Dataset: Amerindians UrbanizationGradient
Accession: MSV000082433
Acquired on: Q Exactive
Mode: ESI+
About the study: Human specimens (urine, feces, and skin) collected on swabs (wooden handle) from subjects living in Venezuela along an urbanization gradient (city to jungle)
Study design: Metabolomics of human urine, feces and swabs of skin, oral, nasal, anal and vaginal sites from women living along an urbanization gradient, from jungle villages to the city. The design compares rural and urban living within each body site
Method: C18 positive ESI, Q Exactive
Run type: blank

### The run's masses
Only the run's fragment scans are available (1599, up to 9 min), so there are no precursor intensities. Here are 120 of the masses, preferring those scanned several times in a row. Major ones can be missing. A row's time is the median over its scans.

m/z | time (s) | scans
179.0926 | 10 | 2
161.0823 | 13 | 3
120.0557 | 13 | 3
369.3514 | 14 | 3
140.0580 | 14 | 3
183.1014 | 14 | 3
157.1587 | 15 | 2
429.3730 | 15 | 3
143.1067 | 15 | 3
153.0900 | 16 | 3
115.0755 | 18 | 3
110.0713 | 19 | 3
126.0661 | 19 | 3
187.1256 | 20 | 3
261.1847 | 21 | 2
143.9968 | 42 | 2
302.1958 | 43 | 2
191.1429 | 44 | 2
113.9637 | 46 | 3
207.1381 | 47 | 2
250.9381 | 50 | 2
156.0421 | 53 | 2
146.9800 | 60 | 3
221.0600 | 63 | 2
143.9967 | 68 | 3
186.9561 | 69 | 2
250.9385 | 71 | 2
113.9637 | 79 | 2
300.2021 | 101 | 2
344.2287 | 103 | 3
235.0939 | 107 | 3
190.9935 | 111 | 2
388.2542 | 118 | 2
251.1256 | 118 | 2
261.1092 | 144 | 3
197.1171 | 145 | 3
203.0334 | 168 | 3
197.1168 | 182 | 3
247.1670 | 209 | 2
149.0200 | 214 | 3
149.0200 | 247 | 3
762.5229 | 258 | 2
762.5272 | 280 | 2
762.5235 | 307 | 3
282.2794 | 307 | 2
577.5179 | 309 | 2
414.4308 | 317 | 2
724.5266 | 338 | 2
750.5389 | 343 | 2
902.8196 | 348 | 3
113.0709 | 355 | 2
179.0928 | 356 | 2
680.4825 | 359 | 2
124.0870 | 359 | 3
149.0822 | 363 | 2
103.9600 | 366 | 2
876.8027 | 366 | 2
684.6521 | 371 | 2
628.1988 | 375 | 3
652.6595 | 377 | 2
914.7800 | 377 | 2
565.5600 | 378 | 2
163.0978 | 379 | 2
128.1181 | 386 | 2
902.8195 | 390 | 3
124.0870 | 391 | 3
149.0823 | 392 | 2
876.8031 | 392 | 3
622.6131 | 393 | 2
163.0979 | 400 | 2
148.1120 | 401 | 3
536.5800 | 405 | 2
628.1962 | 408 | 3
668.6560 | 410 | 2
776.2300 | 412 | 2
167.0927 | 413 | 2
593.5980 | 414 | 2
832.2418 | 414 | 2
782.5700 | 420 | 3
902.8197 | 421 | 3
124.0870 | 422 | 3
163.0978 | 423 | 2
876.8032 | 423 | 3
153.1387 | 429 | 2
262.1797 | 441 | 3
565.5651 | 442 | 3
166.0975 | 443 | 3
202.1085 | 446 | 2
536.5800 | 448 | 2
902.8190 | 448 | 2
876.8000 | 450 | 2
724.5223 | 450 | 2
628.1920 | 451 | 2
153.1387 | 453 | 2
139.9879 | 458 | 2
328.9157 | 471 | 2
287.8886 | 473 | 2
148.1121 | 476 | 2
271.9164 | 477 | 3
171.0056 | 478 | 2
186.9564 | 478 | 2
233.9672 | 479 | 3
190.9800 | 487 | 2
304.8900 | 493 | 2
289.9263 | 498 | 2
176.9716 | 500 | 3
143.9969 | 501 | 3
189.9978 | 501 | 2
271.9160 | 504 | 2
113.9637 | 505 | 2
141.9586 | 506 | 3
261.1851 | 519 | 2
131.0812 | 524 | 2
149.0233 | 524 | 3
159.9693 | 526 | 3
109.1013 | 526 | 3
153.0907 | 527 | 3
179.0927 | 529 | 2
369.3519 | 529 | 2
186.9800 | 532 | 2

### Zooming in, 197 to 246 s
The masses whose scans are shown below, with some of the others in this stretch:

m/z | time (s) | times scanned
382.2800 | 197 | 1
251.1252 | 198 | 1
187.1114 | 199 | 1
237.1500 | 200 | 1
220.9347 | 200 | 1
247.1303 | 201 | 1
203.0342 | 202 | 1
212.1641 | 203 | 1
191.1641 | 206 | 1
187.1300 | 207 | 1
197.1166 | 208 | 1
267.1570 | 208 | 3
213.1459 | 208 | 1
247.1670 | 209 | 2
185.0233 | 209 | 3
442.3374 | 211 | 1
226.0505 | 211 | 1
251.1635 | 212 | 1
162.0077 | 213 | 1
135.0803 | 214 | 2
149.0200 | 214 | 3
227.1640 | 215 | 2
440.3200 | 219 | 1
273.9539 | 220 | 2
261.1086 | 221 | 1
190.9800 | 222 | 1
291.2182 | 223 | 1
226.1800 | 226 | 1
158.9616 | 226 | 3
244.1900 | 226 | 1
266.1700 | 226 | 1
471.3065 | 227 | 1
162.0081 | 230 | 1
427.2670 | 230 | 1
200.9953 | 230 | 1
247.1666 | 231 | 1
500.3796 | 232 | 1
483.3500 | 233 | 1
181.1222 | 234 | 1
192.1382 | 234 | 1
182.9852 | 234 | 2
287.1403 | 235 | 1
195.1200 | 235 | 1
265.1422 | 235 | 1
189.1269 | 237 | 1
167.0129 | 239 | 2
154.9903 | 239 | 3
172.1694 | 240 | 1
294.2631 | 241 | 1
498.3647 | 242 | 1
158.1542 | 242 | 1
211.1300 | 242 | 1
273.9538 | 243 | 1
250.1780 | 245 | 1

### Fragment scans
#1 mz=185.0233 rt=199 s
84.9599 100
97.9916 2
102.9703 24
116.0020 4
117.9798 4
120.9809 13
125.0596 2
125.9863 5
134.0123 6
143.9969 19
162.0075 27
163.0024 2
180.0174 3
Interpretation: Likely calcium adduct ion: CaC5H9N2O3+.

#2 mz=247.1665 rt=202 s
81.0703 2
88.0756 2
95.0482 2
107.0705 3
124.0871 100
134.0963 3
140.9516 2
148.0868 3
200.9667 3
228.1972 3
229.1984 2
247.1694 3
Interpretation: Ion formula probably C12H19N6+. This scan alone may not settle the call.
Fragment ions:
  124.0871: C6H10N3+
  247.1694: C12H19N6+ precursor

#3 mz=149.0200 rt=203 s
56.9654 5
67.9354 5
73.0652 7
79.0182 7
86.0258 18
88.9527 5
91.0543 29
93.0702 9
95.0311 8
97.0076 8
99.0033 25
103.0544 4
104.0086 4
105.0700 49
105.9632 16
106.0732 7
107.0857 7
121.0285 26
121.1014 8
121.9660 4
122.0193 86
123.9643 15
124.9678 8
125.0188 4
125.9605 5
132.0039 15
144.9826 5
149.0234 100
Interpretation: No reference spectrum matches. Formula: undetermined. By mass alone: 79.0182 C5H3O+.

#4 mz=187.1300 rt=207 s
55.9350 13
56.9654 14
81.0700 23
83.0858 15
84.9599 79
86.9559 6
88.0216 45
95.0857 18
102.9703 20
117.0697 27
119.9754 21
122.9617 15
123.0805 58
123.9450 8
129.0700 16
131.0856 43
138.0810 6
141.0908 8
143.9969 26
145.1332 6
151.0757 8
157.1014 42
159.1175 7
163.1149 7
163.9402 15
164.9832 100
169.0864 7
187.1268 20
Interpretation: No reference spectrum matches. Formula: undetermined.

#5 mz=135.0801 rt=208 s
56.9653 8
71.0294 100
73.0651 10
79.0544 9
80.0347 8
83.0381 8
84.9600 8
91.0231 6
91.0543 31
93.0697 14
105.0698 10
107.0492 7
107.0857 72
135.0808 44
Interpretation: Ion formula C9H11O+; adduct and structure open.
Fragment ions:
  79.0544: C6H7+
  91.0543: C7H7+
  93.0697: C7H9+
  105.0698: C8H9+
  107.0492: C7H7O+
  107.0857: C8H11+
  135.0808: C9H11O+ precursor
Candidates for C9H10O [M+H]+, with the chance of each:
  9% Cinnamic alcohol, OCC=Cc1ccccc1
  5% 2-Phenylpropanal, CC(C=O)c1ccccc1
  86% other

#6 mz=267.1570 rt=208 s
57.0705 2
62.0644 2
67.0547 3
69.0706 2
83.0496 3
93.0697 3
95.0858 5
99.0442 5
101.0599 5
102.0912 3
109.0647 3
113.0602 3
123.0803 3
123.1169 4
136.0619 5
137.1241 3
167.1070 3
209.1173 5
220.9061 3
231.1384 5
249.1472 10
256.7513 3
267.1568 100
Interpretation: Ion formula probably C13H24NaO4+. The call may need more than this one scan.
Fragment ions:
  57.0705: C4H9+
  67.0547: C5H7+
  69.0706: C5H9+
  83.0496: C5H7O+
  93.0697: C7H9+
  95.0858: C7H11+
  99.0442: C5H7O2+
  101.0599: C5H9O2+
  109.0647: C7H9O+
  113.0602: C6H9O2+
  123.0803: C8H11O+
  123.1169: C9H15+
  167.1070: C10H15O2+
  249.1472: C13H22NaO3+
  267.1568: C13H24NaO4+ precursor
Candidates for C13H24O4 [M+Na]+, with the chance of each:
  12% Brassylic acid, O=C(O)CCCCCCCCCCCC(=O)O
  3% 12-methoxy-12-oxododecanoic acid, COC(=O)CCCCCCCCCCC(=O)O
  85% other

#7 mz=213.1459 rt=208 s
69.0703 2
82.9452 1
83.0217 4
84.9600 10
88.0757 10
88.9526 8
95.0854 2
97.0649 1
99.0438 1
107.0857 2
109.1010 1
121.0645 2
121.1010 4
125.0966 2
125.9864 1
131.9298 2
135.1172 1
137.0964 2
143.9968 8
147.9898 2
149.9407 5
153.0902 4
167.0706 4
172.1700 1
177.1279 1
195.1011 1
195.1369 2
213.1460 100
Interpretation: Ion formula probably C10H22NaO3+. Another ion of the same compound would help confirm this.

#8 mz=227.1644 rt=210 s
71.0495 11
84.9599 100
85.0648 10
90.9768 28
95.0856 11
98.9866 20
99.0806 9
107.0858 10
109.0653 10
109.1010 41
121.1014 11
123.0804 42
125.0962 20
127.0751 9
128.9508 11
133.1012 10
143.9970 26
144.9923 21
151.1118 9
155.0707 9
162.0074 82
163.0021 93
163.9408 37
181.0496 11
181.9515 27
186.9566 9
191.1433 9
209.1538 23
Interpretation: Ion formula C13H23O3+; adduct and structure open. This scan alone may not settle the call. Some main peaks are unassigned, so the spectrum may be mixed.

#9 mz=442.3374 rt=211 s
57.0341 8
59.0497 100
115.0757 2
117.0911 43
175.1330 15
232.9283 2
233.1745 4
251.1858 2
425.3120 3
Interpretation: [M+NH4]+ of C21H44O8, probably PPG (7), CC(O)COC(C)COC(C)COC(C)COC(C)COC(C)COC(C)CO. Class: Organooxygen compounds.
Fragment ions:
  57.0341: C3H5O+
  59.0497: C3H7O+
  117.0911: C6H13O2+
  175.1330: C9H19O3+
  233.1745: C12H25O4+
Candidates for C21H44O8 [M+NH4]+, with the chance of each:
  86% PPG (7), CC(O)COC(C)COC(C)COC(C)COC(C)COC(C)COC(C)CO
  3% CC(O)COCC(C)OCC(C)OCC(C)OCC(C)OCC(C)OCC(C)O
  11% other

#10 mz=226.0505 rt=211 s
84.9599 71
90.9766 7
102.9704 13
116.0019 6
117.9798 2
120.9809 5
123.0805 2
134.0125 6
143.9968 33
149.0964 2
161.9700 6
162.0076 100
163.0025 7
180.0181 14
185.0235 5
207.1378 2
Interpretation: Likely calcium adduct ion: CaC7H12N3O3+.

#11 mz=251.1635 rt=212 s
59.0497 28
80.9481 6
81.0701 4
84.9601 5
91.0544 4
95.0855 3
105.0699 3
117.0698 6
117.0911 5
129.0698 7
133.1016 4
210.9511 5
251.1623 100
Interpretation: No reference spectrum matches. Tentative formulas, best first: C15H23O3+ 0.30. By mass alone: 133.1016 C10H13+, 117.0698 C9H9+, 105.0699 C8H9+, 95.0855 C7H11+, 91.0544 C7H7+, 81.0701 C6H9+, 59.0497 C3H7O+.

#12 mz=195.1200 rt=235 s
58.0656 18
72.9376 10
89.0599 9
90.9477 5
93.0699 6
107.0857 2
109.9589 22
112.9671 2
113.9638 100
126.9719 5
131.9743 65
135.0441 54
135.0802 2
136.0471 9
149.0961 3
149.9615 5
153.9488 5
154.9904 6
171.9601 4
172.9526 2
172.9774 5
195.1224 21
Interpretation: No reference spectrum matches. Formula: undetermined. By mass alone: 93.0699 C7H9+.

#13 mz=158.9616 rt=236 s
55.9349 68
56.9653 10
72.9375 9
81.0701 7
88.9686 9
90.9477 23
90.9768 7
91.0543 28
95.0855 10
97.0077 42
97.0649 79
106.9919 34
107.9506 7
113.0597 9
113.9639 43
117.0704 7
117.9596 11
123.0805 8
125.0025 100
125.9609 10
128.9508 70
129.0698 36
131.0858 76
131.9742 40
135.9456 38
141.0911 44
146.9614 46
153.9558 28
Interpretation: Likely salt cluster ion.

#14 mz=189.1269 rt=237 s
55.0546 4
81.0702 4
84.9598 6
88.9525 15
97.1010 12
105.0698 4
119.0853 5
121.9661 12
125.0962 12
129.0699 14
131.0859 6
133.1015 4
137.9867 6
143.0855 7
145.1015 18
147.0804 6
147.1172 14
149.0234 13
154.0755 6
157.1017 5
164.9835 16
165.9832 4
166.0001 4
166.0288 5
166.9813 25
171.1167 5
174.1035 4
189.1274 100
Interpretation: Ion formula probably C13H17O+.
Fragment ions:
  55.0546: C4H7+
  81.0702: C6H9+
  97.1010: C7H13+
  105.0698: C8H9+
  119.0853: C9H11+
  125.0962: C8H13O+
  129.0699: C10H9+
  131.0859: C10H11+
  133.1015: C10H13+
  143.0855: C11H11+
  145.1015: C11H13+
  147.0804: C10H11O+
  147.1172: C11H15+
  157.1017: C12H13+
  171.1167: C13H15+
  174.1035: C12H14O+•
  189.1274: C13H17O+ precursor

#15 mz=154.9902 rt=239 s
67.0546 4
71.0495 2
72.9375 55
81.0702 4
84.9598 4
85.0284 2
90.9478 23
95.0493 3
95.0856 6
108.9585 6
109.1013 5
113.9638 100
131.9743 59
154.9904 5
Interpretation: Likely inorganic or metal-containing ion.

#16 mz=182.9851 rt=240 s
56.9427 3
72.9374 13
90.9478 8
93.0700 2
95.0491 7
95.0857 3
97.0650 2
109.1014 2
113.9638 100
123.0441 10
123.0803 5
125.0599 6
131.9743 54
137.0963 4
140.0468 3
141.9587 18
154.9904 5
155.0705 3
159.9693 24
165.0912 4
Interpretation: Likely iron adduct ion: FeC5H7N2O2+. This scan alone may not settle the call.

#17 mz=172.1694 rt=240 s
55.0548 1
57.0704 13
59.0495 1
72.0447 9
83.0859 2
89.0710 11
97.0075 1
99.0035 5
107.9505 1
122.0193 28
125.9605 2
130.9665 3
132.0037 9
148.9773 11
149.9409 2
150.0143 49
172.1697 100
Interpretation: C10H22NO+; most likely C10H21NO as [M+H]+. No structure assigned.

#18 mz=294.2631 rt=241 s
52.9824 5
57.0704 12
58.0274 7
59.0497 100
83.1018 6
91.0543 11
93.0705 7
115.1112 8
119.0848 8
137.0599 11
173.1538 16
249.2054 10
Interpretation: Ion formula probably C15H36NO4+.
Fragment ions:
  57.0704: C4H9+
  59.0497: C3H7O+
  91.0543: C7H7+
  93.0705: C7H9+
  115.1112: C7H15O+
  119.0848: C9H11+
  249.2054: C13H29O4+
Candidates for C15H32O4 [M+NH4]+, with the chance of each:
  17% 1-[2-[2-(2-ethoxypropoxy)propoxy]propoxy]butane, CCCCOCC(C)OCC(C)OCC(C)OCC
  4% CCCCOC(C)COC(C)COC(C)COCC
  79% other

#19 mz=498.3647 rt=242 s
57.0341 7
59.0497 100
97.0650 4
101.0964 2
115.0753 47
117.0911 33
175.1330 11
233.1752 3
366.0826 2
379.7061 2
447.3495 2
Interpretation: C24H52NO9+; most likely C24H48O9 as [M+NH4]+. No structure assigned. Class: Organooxygen compounds.
Fragment ions:
  57.0341: C3H5O+
  59.0497: C3H7O+
  97.0650: C6H9O+
  115.0753: C6H11O2+
  117.0911: C6H13O2+
  175.1330: C9H19O3+

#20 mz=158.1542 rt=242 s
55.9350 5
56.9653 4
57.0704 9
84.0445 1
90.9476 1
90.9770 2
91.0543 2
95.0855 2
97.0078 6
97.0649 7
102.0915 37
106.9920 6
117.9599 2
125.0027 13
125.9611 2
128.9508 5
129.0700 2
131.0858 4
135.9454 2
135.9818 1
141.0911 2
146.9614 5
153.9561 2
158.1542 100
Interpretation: C9H20NO+; most likely C9H19NO as [M+H]+. No structure assigned.

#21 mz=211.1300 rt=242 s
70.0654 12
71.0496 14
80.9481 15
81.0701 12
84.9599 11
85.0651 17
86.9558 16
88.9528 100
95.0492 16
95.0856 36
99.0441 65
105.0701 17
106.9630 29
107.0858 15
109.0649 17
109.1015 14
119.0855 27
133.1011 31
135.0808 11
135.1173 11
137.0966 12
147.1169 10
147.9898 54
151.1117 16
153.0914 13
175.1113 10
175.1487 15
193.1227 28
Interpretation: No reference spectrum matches. Formula: undetermined. By mass alone: 71.0496 C4H7O+.

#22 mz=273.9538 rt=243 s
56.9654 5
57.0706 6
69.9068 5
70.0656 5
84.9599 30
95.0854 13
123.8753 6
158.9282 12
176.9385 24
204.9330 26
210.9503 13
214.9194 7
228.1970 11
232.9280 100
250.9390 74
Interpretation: Likely inorganic or metal-containing ion.

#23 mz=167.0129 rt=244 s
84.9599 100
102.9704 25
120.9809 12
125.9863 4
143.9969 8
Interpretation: Likely inorganic or metal-containing ion.

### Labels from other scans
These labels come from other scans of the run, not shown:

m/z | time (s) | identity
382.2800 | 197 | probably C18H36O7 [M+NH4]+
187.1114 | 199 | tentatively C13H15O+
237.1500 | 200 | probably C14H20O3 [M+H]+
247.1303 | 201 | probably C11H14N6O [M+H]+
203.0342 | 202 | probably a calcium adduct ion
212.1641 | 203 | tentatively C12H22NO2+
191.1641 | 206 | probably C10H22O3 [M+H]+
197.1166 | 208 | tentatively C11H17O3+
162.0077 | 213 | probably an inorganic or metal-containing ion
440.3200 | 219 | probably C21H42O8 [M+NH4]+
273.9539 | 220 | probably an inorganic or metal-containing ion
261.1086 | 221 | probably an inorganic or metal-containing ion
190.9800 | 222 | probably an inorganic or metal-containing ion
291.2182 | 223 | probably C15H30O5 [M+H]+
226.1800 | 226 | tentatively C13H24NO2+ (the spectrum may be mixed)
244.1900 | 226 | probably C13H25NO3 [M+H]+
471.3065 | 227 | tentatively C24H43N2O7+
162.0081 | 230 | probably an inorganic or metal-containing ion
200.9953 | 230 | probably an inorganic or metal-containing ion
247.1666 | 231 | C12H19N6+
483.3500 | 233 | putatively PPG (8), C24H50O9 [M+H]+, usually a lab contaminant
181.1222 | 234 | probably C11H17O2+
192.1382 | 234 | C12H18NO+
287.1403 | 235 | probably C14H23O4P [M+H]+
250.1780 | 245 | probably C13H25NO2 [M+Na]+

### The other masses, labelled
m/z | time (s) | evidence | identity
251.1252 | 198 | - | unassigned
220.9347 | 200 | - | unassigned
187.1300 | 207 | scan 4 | unassigned
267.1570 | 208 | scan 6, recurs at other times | tentatively C13H24NaO4+ (perhaps background, or a peak's tail)
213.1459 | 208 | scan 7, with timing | probably [M+Na]+ of the molecule that gives 191.1641 (C10H22O3)
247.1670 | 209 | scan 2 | tentatively C12H19N6+
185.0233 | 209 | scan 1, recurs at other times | probably a calcium adduct ion (perhaps background, or a peak's tail)
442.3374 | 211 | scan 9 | likely PPG (7), C21H44O8 [M+NH4]+, usually a lab contaminant
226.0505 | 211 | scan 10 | probably a calcium adduct ion
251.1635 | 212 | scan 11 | unassigned
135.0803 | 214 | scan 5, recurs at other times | C9H11O+ (perhaps background, or a peak's tail)
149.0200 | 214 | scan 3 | unassigned
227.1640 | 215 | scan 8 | probably C13H23O3+ (the spectrum may be mixed)
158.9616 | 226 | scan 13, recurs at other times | probably a salt cluster ion (perhaps background, or a peak's tail)
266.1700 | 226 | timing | probably [M+Na]+ of the molecule that gives 244.1900 (C13H25NO3)
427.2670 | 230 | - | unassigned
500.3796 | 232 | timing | probably [M+NH4]+ of the molecule that gives 483.3500 (putatively PPG (8)), usually a lab contaminant
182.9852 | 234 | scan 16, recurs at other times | probably an iron adduct ion (perhaps background, or a peak's tail)
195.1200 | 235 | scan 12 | unassigned
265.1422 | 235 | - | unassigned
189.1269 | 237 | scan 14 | tentatively C13H17O+
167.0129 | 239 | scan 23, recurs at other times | probably an inorganic or metal-containing ion (perhaps background, or a peak's tail)
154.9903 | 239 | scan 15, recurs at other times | probably an inorganic or metal-containing ion (perhaps background, or a peak's tail)
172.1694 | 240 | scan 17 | probably C10H21NO [M+H]+
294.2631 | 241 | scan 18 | tentatively C15H36NO4+
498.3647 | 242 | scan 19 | probably C24H48O9 [M+NH4]+
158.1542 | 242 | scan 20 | probably C9H19NO [M+H]+
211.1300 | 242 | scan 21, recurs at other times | unassigned (perhaps background, or a peak's tail)
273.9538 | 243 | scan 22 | probably an inorganic or metal-containing ion

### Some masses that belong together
- At 206 s, 2 masses probably come from one molecule, C10H22O3: 191.1641 [M+H]+ and 213.1459 [M+Na]+.
- At 226 s, 2 masses probably come from one molecule, C13H25NO3: 244.1900 [M+H]+ and 266.1700 [M+Na]+.
- At 233 s, 2 masses probably come from one molecule, putatively PPG (8) (C24H50O9), usually a lab contaminant: 483.3500 [M+H]+ and 500.3796 [M+NH4]+.